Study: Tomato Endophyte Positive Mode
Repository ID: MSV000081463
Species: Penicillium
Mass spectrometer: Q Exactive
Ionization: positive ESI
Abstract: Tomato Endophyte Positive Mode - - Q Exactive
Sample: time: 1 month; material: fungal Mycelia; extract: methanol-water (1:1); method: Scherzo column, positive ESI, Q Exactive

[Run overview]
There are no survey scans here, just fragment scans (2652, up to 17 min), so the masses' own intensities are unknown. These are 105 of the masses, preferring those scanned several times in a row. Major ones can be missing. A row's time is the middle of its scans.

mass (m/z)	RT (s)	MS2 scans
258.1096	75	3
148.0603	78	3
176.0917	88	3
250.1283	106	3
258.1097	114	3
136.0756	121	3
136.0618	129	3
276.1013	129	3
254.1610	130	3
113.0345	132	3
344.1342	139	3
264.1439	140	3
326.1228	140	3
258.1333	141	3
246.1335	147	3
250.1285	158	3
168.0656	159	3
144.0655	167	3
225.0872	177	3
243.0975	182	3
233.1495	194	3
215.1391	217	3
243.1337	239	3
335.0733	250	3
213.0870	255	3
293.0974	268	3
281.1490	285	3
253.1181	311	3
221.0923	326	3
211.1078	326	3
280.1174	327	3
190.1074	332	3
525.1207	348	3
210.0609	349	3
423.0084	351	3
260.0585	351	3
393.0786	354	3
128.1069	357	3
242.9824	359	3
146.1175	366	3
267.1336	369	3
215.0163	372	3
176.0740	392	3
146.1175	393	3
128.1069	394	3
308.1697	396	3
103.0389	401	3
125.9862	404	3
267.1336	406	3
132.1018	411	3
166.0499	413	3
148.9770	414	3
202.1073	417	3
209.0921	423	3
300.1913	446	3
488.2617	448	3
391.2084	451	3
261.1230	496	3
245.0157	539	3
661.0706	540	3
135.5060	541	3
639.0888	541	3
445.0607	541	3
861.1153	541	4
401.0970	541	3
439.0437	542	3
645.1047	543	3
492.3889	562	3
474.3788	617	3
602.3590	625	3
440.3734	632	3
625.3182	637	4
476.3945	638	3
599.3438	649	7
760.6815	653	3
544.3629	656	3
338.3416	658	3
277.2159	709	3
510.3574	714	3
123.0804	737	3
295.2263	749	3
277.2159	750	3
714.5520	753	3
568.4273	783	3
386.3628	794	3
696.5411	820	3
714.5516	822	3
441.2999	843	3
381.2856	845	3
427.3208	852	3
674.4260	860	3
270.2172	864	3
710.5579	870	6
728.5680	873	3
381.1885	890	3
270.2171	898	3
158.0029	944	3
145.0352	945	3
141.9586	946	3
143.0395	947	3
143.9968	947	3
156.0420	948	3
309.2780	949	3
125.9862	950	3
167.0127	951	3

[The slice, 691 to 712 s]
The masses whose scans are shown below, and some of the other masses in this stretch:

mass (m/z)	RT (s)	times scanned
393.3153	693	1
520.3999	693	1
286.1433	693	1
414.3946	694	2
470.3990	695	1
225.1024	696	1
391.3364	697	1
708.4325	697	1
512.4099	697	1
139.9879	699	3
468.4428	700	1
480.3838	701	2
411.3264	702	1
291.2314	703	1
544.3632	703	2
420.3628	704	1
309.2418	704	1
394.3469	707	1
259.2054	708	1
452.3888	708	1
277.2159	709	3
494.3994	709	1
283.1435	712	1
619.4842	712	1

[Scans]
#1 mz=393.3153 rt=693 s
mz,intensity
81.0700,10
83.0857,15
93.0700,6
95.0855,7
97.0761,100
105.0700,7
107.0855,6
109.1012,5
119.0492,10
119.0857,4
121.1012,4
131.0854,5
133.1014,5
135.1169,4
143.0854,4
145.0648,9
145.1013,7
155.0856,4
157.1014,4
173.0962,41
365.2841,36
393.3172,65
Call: The ion is C28H41O+. A better scan would help confirm this.

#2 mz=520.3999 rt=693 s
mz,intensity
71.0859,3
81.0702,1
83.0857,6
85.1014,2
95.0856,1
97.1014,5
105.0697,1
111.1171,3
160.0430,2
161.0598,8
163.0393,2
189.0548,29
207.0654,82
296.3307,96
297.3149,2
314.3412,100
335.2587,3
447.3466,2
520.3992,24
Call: Ion formula probably C31H54NO5+. (p = 0.76).
Annotated peaks:
520.3992 = C31H54NO5+ (precursor)
314.3412 = C20H44NO+
296.3307 = C20H42N+
207.0654 = C11H11O4+
189.0548 = C11H9O3+
161.0598 = C10H9O2+
97.1014 = C7H13+
83.0857 = C6H11+

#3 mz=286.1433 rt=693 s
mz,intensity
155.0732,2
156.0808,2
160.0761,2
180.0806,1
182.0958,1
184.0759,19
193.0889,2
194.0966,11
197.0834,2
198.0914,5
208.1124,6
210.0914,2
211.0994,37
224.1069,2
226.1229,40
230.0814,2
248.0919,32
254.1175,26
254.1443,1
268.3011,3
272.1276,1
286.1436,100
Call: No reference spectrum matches. Formula: undetermined. Losses from the precursor: CH4O to 254.1175, C2H4O2 to 226.1229.

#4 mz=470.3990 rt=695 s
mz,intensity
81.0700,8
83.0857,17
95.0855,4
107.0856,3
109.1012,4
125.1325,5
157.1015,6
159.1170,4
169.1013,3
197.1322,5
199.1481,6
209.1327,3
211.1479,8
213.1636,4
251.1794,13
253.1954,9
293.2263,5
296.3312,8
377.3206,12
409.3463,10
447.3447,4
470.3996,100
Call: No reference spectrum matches. Candidate ion formulas, none certain: C31H52NO2+, score 0.89. If right, neutral C31H51NO2, [M+H]+. Assuming C31H52NO2+: assigned product ions: 409.3463 C29H45O+, 377.3206 C28H41+, 296.3312 C20H42N+, 253.1954 C19H25+, 251.1794 C19H23+, 213.1636 C16H21+, 211.1479 C16H19+, 209.1327 C16H17+, 199.1481 C15H19+, 197.1322 C15H17+, 169.1013 C13H13+, 159.1170 C12H15+, 157.1015 C12H13+, 125.1325 C9H17+, 109.1012 C8H13+, 107.0856 C8H11+, 95.0855 C7H11+, 83.0857 C6H11+, 81.0700 C6H9+.

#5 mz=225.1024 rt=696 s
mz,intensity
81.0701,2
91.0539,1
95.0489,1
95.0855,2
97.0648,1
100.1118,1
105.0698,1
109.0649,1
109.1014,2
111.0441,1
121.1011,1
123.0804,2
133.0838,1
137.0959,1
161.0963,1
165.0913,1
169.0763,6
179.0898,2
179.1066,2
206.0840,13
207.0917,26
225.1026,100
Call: The ion is C14H13N2O+. (p = 1.00).
Annotated peaks:
225.1026 = C14H13N2O+ (precursor)
207.0917 = C14H11N2+ (loss of H2O)
206.0840 = C14H10N2+•
169.0763 = C11H9N2+ (loss of C3H4O)
109.0649 = C7H9O+ (loss of C7H4N2)
81.0701 = C6H9+ (loss of C8H4N2O)

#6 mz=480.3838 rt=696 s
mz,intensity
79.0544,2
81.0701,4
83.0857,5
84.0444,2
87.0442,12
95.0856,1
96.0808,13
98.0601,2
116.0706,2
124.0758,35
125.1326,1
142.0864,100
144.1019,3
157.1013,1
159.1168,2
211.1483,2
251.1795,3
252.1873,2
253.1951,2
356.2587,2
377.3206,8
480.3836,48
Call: The ion is best explained as C32H50NO2+.
Annotated peaks:
480.3836 = C32H50NO2+ (precursor)
377.3206 = C28H41+ (loss of C4H9NO2)
142.0864 = C7H12NO2+
124.0758 = C7H10NO+
96.0808 = C6H10N+
87.0442 = C4H7O2+
83.0857 = C6H11+
81.0701 = C6H9+

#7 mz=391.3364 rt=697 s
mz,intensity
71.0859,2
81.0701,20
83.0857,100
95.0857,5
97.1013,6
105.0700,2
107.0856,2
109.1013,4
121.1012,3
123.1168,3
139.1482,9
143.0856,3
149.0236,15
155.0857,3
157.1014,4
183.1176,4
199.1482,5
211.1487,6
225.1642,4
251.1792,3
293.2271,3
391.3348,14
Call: Ion formula probably C29H43+. (p = 0.78).
Annotated peaks:
391.3348 = C29H43+ (precursor)
211.1487 = C16H19+ (loss of C13H24)
199.1482 = C15H19+ (loss of C14H24)
183.1176 = C14H15+
139.1482 = C10H19+
97.1013 = C7H13+
95.0857 = C7H11+
83.0857 = C6H11+
81.0701 = C6H9+

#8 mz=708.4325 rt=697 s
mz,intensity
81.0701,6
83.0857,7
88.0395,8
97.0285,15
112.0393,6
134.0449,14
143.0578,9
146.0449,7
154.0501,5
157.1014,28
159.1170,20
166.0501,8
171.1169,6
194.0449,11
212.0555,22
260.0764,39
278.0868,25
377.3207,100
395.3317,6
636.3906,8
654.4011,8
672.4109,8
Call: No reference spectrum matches. Candidate ion formulas, none certain: C38H62NO11+, score 0.82. If right, neutral C38H61NO11, [M+H]+. Assuming C38H62NO11+: peaks explained: 672.4109 C38H58NO9+, 654.4011 C38H56NO8+, 636.3906 C38H54NO7+, 395.3317 C28H43O+, 377.3207 C28H41+, 278.0868 C10H16NO8+, 260.0764 C10H14NO7+, 212.0555 C9H10NO5+, 194.0449 C9H8NO4+, 171.1169 C13H15+, 166.0501 C8H8NO3+, 159.1170 C12H15+, 157.1014 C12H13+, 154.0501 C7H8NO3+, 146.0449 C5H8NO4+, 134.0449 C4H8NO4+, 112.0393 C5H6NO2+, 97.0285 C5H5O2+, 88.0395 C3H6NO2+, 83.0857 C6H11+, 81.0701 C6H9+.

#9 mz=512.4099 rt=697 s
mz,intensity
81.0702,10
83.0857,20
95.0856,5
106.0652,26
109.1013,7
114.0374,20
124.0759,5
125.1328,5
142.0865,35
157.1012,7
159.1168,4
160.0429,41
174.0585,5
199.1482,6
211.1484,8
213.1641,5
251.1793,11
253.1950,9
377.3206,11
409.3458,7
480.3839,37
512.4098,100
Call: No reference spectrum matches. Formula: undetermined. Losses from the precursor: CH4O to 480.3839. Small ions: 159.1168 C12H15+, 157.1012 C12H13+, 142.0865 C7H12NO2+, 125.1328 C9H17+, 124.0759 C7H10NO+, 109.1013 C8H13+, 106.0652 C7H8N+, 95.0856 C7H11+, 83.0857 C6H11+, 81.0702 C6H9+.

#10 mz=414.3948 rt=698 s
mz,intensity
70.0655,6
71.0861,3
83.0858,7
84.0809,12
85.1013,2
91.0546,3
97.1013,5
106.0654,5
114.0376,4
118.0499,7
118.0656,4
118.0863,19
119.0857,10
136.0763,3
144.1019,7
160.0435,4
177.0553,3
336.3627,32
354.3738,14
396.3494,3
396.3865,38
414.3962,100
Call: C25H52NO3+; most likely C25H51NO3 as [M+H]+. No structure assigned. (p = 0.88).
Annotated peaks:
414.3962 = C25H52NO3+ (precursor)
354.3738 = C23H48NO+ (loss of C2H4O2)
336.3627 = C23H46N+ (loss of C2H6O3)
144.1019 = C7H14NO2+
119.0857 = C9H11+
118.0863 = C5H12NO2+
118.0499 = C4H8NO3+
106.0654 = C7H8N+
97.1013 = C7H13+
91.0546 = C7H7+
85.1013 = C6H13+
84.0809 = C5H10N+
83.0858 = C6H11+
71.0861 = C5H11+
70.0655 = C4H8N+

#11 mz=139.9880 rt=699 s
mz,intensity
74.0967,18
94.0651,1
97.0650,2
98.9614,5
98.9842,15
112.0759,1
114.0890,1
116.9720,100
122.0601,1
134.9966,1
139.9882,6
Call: Reads as inorganic or metal-containing ion. (p = 0.80)

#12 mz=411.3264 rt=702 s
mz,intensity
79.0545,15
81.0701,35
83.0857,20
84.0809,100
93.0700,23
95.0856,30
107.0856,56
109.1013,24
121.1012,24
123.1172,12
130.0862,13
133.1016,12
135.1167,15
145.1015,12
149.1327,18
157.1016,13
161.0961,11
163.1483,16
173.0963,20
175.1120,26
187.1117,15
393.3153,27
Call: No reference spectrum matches. Formula: undetermined. Losses from the precursor: H2O to 393.3153. Small ions: 163.1483 C12H19+, 157.1016 C12H13+, 149.1327 C11H17+, 145.1015 C11H13+, 135.1167 C10H15+, 133.1016 C10H13+, 130.0862 C6H12NO2+, 123.1172 C9H15+, 121.1012 C9H13+, 109.1013 C8H13+, 107.0856 C8H11+, 95.0856 C7H11+, 93.0700 C7H9+, 84.0809 C5H10N+, 83.0857 C6H11+, 81.0701 C6H9+, 79.0545 C6H7+. Often a marker: 84.0809 (lysine or pipecolate immonium); isomers are possible.

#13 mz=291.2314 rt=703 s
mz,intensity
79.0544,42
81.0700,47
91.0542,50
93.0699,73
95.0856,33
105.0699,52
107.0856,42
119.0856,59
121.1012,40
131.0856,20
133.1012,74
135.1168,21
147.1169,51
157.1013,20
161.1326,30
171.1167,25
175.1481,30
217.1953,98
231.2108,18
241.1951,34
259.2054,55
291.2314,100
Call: The ion is C19H31O2+. (p = 1.00).
Annotated peaks:
291.2314 = C19H31O2+ (precursor)
259.2054 = C18H27O+ (loss of CH4O)
241.1951 = C18H25+
231.2108 = C17H27+ (loss of C2H4O2)
217.1953 = C16H25+ (loss of C3H6O2)
175.1481 = C13H19+ (loss of C6H12O2)
161.1326 = C12H17+ (loss of C7H14O2)
157.1013 = C12H13+
147.1169 = C11H15+ (loss of C8H16O2)
135.1168 = C10H15+ (loss of C9H16O2)
133.1012 = C10H13+ (loss of C9H18O2)
131.0856 = C10H11+ (loss of C9H20O2)
121.1012 = C9H13+ (loss of C10H18O2)
119.0856 = C9H11+ (loss of C10H20O2)
107.0856 = C8H11+ (loss of C11H20O2)
105.0699 = C8H9+ (loss of C11H22O2)
95.0856 = C7H11+ (loss of C12H20O2)
93.0699 = C7H9+ (loss of C12H22O2)
91.0542 = C7H7+
81.0700 = C6H9+
79.0544 = C6H7+

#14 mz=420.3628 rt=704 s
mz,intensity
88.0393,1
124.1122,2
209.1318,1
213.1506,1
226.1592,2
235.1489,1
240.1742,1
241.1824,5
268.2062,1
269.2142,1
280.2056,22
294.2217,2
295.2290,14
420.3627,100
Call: Ion formula probably C30H46N+. (p = 0.73).
Annotated peaks:
420.3627 = C30H46N+ (precursor)
295.2290 = C21H29N+•
294.2217 = C21H28N+ (loss of C9H18)
280.2056 = C20H26N+ (loss of C10H20)
268.2062 = C19H26N+ (loss of C11H20)
241.1824 = C17H23N+•
240.1742 = C17H22N+ (loss of C13H24)
226.1592 = C16H20N+ (loss of C14H26)
124.1122 = C8H14N+

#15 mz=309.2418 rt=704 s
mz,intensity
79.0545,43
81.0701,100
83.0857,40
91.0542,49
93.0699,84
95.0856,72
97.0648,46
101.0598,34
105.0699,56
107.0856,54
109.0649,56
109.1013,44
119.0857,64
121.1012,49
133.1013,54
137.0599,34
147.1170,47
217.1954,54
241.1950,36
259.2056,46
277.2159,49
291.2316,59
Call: The ion is C19H33O3+. (p = 0.94).
Annotated peaks:
291.2316 = C19H31O2+ (loss of H2O)
277.2159 = C18H29O2+ (loss of CH4O)
259.2056 = C18H27O+
241.1950 = C18H25+
217.1954 = C16H25+ (loss of C3H8O3)
147.1170 = C11H15+ (loss of C8H18O3)
137.0599 = C8H9O2+ (loss of C11H24O)
133.1013 = C10H13+ (loss of C9H20O3)
121.1012 = C9H13+ (loss of C10H20O3)
119.0857 = C9H11+ (loss of C10H22O3)
109.1013 = C8H13+
109.0649 = C7H9O+
107.0856 = C8H11+
105.0699 = C8H9+
101.0598 = C5H9O2+
97.0648 = C6H9O+
95.0856 = C7H11+
93.0699 = C7H9+
91.0542 = C7H7+
83.0857 = C6H11+
81.0701 = C6H9+
79.0545 = C6H7+

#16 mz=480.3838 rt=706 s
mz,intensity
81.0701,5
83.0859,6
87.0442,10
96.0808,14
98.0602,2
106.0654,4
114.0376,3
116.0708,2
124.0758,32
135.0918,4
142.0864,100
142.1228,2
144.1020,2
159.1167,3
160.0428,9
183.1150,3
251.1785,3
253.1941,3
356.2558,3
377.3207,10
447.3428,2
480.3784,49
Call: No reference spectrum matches. Candidate ion formulas, none certain: C32H50NO2+, score 0.76. Assuming C32H50NO2+: assigned ions: 377.3207 C28H41+, 142.0864 C7H12NO2+, 124.0758 C7H10NO+, 106.0654 C7H8N+, 96.0808 C6H10N+, 87.0442 C4H7O2+, 83.0859 C6H11+, 81.0701 C6H9+.

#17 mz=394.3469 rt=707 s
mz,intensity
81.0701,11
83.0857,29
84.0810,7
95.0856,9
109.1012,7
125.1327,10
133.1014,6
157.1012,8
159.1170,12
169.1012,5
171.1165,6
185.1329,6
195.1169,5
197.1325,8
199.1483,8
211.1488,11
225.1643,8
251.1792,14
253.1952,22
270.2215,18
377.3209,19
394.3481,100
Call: The ion is C28H44N+. (p = 0.90).
Annotated peaks:
394.3481 = C28H44N+ (precursor)
377.3209 = C28H41+ (loss of NH3)
270.2215 = C19H28N+ (loss of C9H16)
253.1952 = C19H25+ (loss of C9H19N)
251.1792 = C19H23+ (loss of C9H21N)
225.1643 = C17H21+ (loss of C11H23N)
211.1488 = C16H19+ (loss of C12H25N)
199.1483 = C15H19+ (loss of C13H25N)
197.1325 = C15H17+ (loss of C13H27N)
195.1169 = C15H15+ (loss of C13H29N)
185.1329 = C14H17+
171.1165 = C13H15+
169.1012 = C13H13+
159.1170 = C12H15+
157.1012 = C12H13+
133.1014 = C10H13+
125.1327 = C9H17+
109.1012 = C8H13+
95.0856 = C7H11+
84.0810 = C5H10N+
83.0857 = C6H11+
81.0701 = C6H9+

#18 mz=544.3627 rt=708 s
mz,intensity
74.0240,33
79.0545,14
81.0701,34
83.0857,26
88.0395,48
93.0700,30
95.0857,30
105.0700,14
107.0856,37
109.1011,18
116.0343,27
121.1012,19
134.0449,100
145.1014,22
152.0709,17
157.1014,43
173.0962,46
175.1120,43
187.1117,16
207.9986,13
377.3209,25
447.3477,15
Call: C32H50NO6+; most likely C32H49NO6 as [M+H]+. No structure assigned. (p = 0.90).
Annotated peaks:
447.3477 = C28H47O4+ (loss of C4H3NO2)
377.3209 = C28H41+ (loss of C4H9NO6)
187.1117 = C13H15O+
175.1120 = C12H15O+
173.0962 = C12H13O+
157.1014 = C12H13+
152.0709 = C8H10NO2+
145.1014 = C11H13+
134.0449 = C4H8NO4+
121.1012 = C9H13+
116.0343 = C4H6NO3+
109.1011 = C8H13+
107.0856 = C8H11+
105.0700 = C8H9+
95.0857 = C7H11+
93.0700 = C7H9+
88.0395 = C3H6NO2+
83.0857 = C6H11+
81.0701 = C6H9+
79.0545 = C6H7+
74.0240 = C2H4NO2+

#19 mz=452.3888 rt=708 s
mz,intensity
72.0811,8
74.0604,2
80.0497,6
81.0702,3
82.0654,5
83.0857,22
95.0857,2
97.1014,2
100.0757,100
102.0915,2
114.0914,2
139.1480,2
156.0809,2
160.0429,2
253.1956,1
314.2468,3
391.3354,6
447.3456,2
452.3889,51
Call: Ion formula probably C31H50NO+. (p = 0.53).
Annotated peaks:
452.3889 = C31H50NO+ (precursor)
391.3354 = C29H43+ (loss of C2H7NO)
100.0757 = C5H10NO+
83.0857 = C6H11+
82.0654 = C5H8N+
80.0497 = C5H6N+
72.0811 = C4H10N+

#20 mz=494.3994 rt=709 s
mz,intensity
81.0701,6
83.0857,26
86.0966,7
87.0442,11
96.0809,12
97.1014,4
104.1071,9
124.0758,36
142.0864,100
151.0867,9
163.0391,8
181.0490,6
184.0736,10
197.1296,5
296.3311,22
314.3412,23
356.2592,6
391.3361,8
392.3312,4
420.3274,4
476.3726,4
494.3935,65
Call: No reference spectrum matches. Candidate ion formulas, none certain: C33H52NO2+, score 0.71. Assuming C33H52NO2+: fragments: 391.3361 C29H43+, 356.2592 C23H34NO2+, 314.3412 C20H44NO+, 296.3311 C20H42N+, 142.0864 C7H12NO2+, 124.0758 C7H10NO+, 104.1071 C5H14NO+, 96.0809 C6H10N+, 87.0442 C4H7O2+, 86.0966 C5H12N+, 83.0857 C6H11+, 81.0701 C6H9+.

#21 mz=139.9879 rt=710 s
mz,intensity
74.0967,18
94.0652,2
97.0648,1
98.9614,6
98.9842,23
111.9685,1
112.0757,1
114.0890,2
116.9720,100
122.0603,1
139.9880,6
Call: Reads as inorganic or metal-containing ion. (p = 0.80)

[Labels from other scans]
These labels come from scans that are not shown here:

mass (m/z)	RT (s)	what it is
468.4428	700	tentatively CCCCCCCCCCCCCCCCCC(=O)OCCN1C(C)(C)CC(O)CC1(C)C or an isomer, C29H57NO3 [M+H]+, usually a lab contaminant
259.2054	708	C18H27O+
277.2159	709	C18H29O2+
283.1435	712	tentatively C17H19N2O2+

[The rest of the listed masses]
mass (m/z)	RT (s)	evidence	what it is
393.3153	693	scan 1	probably C28H41O+
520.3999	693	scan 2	tentatively C31H54NO5+
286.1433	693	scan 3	unknown
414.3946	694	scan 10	probably C25H51NO3 [M+H]+
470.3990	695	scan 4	unknown
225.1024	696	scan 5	C14H13N2O+
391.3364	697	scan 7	tentatively C29H43+
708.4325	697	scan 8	unknown
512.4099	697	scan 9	unknown
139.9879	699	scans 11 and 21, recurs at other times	probably an inorganic or metal-containing ion (perhaps background, or a peak's tail)
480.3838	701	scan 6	C32H50NO2+
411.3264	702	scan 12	unknown
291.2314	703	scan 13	C19H31O2+
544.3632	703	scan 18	probably C32H49NO6 [M+H]+
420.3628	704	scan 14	tentatively C30H46N+
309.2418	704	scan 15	C19H33O3+
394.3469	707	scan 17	C28H44N+
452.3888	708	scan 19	tentatively C31H50NO+
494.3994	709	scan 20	unknown
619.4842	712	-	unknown